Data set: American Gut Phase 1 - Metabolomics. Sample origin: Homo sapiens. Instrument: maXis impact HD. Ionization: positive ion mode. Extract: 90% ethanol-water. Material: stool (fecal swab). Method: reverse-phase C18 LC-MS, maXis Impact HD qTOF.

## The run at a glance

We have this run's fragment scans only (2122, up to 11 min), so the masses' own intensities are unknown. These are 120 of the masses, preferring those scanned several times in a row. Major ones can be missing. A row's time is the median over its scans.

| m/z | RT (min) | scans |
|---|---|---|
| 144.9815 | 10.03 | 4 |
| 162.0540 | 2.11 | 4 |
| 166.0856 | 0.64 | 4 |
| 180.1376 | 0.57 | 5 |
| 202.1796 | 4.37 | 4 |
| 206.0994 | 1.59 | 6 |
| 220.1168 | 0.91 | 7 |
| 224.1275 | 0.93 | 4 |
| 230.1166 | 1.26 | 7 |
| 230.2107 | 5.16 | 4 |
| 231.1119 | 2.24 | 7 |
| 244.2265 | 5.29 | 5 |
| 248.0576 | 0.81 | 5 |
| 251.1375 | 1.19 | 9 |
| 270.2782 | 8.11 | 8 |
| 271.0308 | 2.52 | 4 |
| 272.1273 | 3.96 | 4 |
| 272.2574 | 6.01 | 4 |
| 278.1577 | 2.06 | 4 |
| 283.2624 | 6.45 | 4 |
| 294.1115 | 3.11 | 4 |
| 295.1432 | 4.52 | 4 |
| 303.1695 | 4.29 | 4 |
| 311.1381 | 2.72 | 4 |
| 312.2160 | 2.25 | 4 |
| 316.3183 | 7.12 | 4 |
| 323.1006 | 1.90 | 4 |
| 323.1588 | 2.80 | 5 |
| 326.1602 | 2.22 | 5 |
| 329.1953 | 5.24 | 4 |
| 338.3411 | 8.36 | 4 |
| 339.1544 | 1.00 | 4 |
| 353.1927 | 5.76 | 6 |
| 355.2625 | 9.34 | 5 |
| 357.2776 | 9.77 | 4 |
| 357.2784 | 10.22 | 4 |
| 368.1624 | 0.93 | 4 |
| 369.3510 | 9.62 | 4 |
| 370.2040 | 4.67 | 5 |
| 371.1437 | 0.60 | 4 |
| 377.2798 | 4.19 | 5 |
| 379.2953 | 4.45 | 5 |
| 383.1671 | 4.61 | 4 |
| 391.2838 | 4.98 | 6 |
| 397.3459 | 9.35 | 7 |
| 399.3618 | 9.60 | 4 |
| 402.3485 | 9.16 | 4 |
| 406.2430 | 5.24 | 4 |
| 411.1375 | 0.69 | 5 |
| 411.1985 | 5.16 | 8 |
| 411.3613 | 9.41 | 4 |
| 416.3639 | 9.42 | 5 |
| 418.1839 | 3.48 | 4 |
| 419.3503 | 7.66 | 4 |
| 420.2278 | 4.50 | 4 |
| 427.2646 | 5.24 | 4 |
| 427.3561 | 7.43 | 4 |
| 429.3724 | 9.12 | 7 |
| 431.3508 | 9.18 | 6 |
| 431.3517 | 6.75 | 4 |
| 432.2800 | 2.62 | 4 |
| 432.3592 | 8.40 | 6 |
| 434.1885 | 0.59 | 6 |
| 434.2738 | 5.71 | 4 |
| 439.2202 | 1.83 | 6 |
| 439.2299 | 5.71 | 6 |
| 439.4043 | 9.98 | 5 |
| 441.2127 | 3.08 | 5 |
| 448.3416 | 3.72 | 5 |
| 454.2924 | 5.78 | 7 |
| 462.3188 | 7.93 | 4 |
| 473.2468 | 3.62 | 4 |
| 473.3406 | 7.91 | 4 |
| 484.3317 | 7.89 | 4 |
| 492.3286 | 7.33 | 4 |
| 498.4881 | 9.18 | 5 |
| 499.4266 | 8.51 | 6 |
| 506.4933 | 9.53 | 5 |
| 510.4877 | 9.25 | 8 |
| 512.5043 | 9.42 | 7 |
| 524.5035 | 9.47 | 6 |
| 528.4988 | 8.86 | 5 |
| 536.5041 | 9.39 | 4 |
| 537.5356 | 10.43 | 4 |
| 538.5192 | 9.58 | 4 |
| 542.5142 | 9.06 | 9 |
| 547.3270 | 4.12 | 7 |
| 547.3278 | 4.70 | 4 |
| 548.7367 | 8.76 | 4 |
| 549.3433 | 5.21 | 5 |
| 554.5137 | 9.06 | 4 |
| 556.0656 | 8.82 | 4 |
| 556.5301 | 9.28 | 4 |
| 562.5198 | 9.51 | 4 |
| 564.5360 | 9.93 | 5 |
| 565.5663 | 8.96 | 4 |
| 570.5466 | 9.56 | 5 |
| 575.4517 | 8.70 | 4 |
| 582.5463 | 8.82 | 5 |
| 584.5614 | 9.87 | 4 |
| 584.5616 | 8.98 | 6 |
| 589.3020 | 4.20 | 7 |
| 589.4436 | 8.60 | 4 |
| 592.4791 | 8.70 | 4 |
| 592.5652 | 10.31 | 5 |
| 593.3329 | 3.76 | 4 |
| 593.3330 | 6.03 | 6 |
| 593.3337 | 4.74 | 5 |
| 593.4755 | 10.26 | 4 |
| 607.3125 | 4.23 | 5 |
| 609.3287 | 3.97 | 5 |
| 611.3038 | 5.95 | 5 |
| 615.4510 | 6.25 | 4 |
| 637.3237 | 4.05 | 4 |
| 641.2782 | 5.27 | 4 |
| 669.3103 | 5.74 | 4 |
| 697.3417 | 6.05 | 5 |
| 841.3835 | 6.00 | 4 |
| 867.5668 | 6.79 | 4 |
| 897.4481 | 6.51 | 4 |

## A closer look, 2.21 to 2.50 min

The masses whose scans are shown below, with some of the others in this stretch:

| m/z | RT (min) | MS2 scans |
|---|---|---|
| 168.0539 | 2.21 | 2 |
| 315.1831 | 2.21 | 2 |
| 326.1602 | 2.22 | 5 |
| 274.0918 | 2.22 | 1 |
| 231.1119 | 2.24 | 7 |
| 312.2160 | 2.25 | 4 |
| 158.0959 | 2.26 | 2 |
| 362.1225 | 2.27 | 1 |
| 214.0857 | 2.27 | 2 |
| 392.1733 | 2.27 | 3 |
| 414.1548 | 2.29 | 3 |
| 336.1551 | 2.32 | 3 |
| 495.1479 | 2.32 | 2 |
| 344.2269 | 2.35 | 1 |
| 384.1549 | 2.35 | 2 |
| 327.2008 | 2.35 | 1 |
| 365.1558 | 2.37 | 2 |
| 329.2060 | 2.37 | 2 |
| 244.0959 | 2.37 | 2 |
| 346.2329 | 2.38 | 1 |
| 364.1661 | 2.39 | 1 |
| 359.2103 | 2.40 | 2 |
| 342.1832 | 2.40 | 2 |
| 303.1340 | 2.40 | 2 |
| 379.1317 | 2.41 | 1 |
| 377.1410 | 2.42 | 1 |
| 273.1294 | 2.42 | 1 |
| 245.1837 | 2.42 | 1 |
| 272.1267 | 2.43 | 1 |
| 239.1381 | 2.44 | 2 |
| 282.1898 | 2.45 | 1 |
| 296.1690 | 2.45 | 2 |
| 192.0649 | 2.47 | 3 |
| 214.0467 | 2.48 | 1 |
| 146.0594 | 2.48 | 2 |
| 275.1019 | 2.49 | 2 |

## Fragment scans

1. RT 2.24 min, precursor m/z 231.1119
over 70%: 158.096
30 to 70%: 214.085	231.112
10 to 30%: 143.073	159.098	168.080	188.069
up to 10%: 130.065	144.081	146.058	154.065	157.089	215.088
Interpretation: Assigned ions: 214.085 C13H12NO2+, 188.069 C11H10NO2+, 168.080 C12H10N+, 158.096 C11H12N+, 154.065 C11H8N+, 130.065 C9H8N+. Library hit: Tetrahydroharman-3-carboxylic acid; C13H14N2O2; [M+H]+; CC1NC(C(=O)O)Cc2c1[nH]c1ccccc21.

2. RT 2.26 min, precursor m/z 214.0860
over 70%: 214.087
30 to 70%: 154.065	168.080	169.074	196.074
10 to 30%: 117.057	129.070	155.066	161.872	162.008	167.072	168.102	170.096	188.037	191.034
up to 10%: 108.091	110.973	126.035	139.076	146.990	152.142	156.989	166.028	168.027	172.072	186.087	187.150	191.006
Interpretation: Appears at about the same time as scan 1, and the two masses fit one molecule, C13H14N2O2, as [M+H]+ there and [M+H-NH3]+ here. The ion is then C13H12NO2+.

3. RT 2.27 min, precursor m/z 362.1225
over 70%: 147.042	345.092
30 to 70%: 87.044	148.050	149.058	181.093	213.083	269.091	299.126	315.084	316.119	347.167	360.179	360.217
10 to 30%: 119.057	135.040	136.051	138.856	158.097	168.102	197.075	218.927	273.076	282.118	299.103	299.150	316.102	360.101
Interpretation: Low-mass fragments fit 158.097 C11H12N+, 87.044 C4H7O2+.

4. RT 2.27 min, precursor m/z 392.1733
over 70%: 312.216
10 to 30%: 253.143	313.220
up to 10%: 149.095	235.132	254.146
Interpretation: Neutral losses: SO3 to 312.216. Formula candidates: C17H30NO7S+ 0.27.

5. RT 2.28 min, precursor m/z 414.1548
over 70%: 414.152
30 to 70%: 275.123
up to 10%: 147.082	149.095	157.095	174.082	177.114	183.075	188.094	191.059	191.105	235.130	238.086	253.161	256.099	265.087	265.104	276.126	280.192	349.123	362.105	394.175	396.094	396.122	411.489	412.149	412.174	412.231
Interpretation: Unassigned.

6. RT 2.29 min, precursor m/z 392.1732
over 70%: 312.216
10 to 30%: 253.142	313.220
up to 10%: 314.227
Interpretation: Neutral losses: SO3 to 312.216. Formula candidates: C17H30NO7S+ 0.21.

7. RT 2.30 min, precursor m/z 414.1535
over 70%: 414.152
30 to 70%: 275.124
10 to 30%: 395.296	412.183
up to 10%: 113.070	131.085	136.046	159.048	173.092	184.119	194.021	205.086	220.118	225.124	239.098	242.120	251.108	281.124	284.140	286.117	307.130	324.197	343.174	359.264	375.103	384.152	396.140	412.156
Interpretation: Neutral losses: H2O to 396.140. Low-mass fragments fit 131.085 C10H11+.

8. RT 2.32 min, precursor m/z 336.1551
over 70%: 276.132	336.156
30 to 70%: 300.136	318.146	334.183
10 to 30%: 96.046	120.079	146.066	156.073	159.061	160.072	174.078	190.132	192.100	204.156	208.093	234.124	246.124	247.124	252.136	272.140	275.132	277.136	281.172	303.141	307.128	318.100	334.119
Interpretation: Neutral losses: H2O to 318.146, C2H4O2 to 276.132, CH2O2 + H2O to 272.140. Likely formula C16H21N3O5 ([M+H]+, ion C16H22N3O5+). A better scan would help confirm this. (p = 0.70)

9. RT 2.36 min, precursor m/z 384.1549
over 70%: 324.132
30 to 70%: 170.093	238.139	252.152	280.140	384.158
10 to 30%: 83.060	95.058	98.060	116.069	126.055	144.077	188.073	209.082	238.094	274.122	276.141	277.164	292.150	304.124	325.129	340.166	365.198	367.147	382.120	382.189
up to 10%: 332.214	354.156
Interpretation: Neutral losses: CO2 to 340.166, C2H4O2 to 324.132. Low-mass fragments fit 116.069 C5H10NO2+. Formula candidates: C20H22N3O5+ 0.31.

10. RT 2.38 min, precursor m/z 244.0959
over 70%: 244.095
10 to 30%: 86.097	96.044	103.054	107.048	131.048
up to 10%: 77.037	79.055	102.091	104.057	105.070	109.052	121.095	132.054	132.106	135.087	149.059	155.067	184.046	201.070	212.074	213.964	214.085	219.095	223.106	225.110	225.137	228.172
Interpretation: Neutral losses: CH2O to 214.085. Fragment formulas: 131.048 C9H7O+, 107.048 C7H7O+, 103.054 C8H7+, 96.044 C5H6NO+. Best ion formula, uncertain: C14H14NO3+. (p = 0.86)

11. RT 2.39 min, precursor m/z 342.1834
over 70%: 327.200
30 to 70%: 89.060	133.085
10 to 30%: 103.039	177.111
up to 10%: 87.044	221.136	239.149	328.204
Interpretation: Probably not a sample metabolite as such: magnesium adduct ion, MgC18H28N3S+. (p = 0.64)

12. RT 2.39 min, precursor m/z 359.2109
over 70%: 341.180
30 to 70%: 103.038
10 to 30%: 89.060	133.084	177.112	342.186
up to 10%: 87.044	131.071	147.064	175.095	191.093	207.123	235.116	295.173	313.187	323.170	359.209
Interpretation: Probably not a sample metabolite as such: magnesium adduct ion, MgC17H35O4S+. (p = 0.81)

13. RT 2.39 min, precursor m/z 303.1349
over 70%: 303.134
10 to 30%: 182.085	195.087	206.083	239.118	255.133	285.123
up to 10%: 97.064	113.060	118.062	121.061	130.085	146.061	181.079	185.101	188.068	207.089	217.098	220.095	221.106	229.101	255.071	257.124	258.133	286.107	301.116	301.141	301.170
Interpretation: Neutral losses: NH3 to 286.107, H2O to 285.123, CH2O2 + H2O to 239.118. Best ion formula, uncertain: C16H19N2O4+. (p = 0.59)

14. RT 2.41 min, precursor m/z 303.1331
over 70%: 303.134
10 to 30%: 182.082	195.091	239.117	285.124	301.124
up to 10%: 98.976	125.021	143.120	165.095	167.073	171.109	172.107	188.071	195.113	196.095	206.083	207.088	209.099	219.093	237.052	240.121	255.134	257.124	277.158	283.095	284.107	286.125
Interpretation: Neutral losses: H2O to 285.124, CH2O2 + H2O to 239.117. Fragments: 285.124 C16H17N2O3+, 239.117 C15H15N2O+, 195.091 C13H11N2+, 182.082 C9H12NO3+. Likely formula C16H18N2O4 ([M+H]+, ion C16H19N2O4+).

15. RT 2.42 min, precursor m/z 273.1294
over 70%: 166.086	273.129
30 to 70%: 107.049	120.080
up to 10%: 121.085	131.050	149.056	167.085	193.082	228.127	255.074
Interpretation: Best ion formula, uncertain: C16H18NO3+. The selected precursor is its M+1 isotope peak. (p = 0.53)

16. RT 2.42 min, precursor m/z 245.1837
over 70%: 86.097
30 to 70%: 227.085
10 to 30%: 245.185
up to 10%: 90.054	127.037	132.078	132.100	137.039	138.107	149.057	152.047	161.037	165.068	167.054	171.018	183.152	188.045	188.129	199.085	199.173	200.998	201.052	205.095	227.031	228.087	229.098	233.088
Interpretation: Likely formula C12H24N2O3 ([M+H]+, ion C12H25N2O3+). A better scan would help confirm this. (p = 0.83).
Ranked candidates for C12H24N2O3 [M+H]+:
  Leucylleucine, CC(C)CC(N)C(=O)NC(CC(C)C)C(=O)O (0.24)
  H-Leu-Ile-OH, CCC(C)C(NC(=O)C(N)CC(C)C)C(=O)O (0.05)
  H-Ile-Leu-OH, CCC(C)C(N)C(=O)NC(CC(C)C)C(=O)O (0.03)
  other (0.68)

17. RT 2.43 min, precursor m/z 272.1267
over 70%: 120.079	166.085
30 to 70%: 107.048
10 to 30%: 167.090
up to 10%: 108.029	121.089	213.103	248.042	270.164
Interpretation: Fragments: 166.085 C9H12NO2+, 120.079 C8H10N+, 107.048 C7H7O+. [M+H]+ of C16H17NO3; a weak lead is 2-[(2-hydroxyphenyl)methylamino]-3-phenylpropanoic acid, O=C(O)C(Cc1ccccc1)NCc1ccccc1O or something close to it. (p = 0.58). Likely class: Carboxylic acids and derivatives.
Ranked candidates for C16H17NO3 [M+H]+:
  2-[(2-hydroxyphenyl)methylamino]-3-phenylpropanoic acid, O=C(O)C(Cc1ccccc1)NCc1ccccc1O (0.18)
  2-[(4-hydroxyphenyl)methylamino]-3-phenylpropanoic acid, O=C(O)C(Cc1ccccc1)NCc1ccc(O)cc1 (0.03)
  other (0.79)

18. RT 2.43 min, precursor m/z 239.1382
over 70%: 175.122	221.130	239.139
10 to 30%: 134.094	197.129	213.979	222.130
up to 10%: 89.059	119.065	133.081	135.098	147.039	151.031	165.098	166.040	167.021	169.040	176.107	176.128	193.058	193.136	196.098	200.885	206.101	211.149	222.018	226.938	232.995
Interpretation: Neutral losses: CH2O2 + H2O to 175.122. Ion formula C12H19N2O3+; adduct and structure open. A better scan would help confirm this.

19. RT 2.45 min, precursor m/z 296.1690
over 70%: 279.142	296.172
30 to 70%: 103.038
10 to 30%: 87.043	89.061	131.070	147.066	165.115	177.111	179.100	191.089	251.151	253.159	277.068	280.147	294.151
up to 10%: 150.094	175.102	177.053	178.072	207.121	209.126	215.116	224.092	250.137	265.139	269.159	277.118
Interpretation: Neutral losses: NH3 to 279.142, HCN to 269.159. Tentatively 1,4,7,10,13,16-hexaoxacyclooctadecan-2-one, O=C1COCCOCCOCCOCCOCCO1 (C12H22O7, [M+NH4]+). A better scan would help confirm this. (p = 0.59).
Ranked candidates for C12H22O7 [M+NH4]+:
  1,4,7,10,13,16-hexaoxacyclooctadecan-2-one, O=C1COCCOCCOCCOCCOCCO1 (0.59)
  other (0.41)

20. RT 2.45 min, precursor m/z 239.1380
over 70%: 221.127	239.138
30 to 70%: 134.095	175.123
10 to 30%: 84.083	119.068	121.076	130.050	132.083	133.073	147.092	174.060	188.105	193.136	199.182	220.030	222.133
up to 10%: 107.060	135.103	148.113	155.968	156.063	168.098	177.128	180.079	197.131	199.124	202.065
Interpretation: Neutral losses: H2O to 221.127, CH2O2 + H2O to 175.123. Fragment formulas: 221.127 C12H17N2O2+, 175.123 C11H15N2+, 134.095 C9H12N+. Likely formula C12H18N2O3 ([M+H]+, ion C12H19N2O3+). (p = 0.82)

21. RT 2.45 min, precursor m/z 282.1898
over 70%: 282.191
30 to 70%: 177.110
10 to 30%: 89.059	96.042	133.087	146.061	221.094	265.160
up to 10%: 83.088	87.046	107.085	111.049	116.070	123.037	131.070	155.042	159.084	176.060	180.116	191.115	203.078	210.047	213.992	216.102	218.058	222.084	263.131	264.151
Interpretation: Best ion formula, uncertain: C12H28NO6+. A better scan would help confirm this.

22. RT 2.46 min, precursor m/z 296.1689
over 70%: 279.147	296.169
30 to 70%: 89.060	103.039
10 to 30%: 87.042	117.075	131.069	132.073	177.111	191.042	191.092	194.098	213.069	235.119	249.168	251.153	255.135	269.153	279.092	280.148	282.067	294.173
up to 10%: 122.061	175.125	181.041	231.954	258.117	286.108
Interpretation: Best ion formula, uncertain: C12H26NO7+. A better scan would help confirm this.

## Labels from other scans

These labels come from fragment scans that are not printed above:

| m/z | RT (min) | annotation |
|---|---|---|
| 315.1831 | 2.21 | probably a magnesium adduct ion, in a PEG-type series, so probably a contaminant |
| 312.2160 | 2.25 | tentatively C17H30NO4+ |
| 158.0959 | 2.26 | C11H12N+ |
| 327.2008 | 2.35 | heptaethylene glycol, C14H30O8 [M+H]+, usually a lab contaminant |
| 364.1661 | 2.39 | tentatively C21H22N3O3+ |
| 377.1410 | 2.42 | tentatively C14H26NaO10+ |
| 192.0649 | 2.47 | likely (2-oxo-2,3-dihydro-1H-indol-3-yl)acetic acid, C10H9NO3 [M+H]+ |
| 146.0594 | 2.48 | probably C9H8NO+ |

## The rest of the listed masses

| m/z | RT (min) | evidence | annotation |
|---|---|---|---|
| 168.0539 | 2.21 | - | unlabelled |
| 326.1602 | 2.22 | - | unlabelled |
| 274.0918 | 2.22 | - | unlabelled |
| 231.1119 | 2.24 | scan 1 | putatively Tetrahydroharman-3-carboxylic acid, C13H14N2O2 [M+H]+ |
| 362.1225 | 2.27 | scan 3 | unlabelled |
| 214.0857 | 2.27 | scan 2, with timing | probably [M+H-NH3]+ of the molecule that gives 231.1119 (putatively Tetrahydroharman-3-carboxylic acid) |
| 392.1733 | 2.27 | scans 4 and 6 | unlabelled |
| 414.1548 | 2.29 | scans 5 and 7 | unlabelled |
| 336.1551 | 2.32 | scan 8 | probably C16H21N3O5 [M+H]+ |
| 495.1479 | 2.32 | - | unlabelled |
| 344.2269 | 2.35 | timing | probably [M+NH4]+ of the molecule that gives 327.2008 (heptaethylene glycol), usually a lab contaminant |
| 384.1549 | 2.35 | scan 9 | unlabelled |
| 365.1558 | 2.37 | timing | probably [M+K]+ of the molecule that gives 327.2008 (heptaethylene glycol), usually a lab contaminant |
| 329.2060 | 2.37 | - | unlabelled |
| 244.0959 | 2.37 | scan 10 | tentatively C14H14NO3+ |
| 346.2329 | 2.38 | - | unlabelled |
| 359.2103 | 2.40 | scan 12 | probably a magnesium adduct ion, in a PEG-type series, so probably a contaminant |
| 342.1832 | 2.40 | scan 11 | probably a magnesium adduct ion |
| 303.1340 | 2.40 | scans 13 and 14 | probably C16H18N2O4 [M+H]+ |
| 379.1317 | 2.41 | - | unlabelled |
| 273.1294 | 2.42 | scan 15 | perhaps an isotope peak of C16H18NO3+ |
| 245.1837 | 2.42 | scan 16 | probably C12H24N2O3 [M+H]+ |
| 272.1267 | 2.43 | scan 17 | tentatively 2-[(2-hydroxyphenyl)methylamino]-3-phenylpropanoic acid or an isomer, C16H17NO3 [M+H]+ |
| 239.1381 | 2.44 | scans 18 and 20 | probably C12H18N2O3 [M+H]+ |
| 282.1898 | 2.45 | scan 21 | tentatively C12H28NO6+ |
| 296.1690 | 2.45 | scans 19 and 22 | tentatively 1,4,7,10,13,16-hexaoxacyclooctadecan-2-one, C12H22O7 [M+NH4]+, usually a lab contaminant |
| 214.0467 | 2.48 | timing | probably [M+Na]+ of the molecule that gives 192.0649 (likely (2-oxo-2,3-dihydro-1H-indol-3-yl)acetic acid) |
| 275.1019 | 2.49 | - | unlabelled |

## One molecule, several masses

- At 2.24 min, 2 masses probably come from one molecule, putatively Tetrahydroharman-3-carboxylic acid (C13H14N2O2): 231.1119 [M+H]+ and 214.0857 [M+H-NH3]+.
- At 2.35 min, 3 masses probably come from one molecule, heptaethylene glycol (C14H30O8), usually a lab contaminant: 327.2008 [M+H]+, 344.2269 [M+NH4]+ and 365.1558 [M+K]+.
- At 2.47 min, 2 masses probably come from one molecule, likely (2-oxo-2,3-dihydro-1H-indol-3-yl)acetic acid (C10H9NO3): 192.0649 [M+H]+ and 214.0467 [M+Na]+.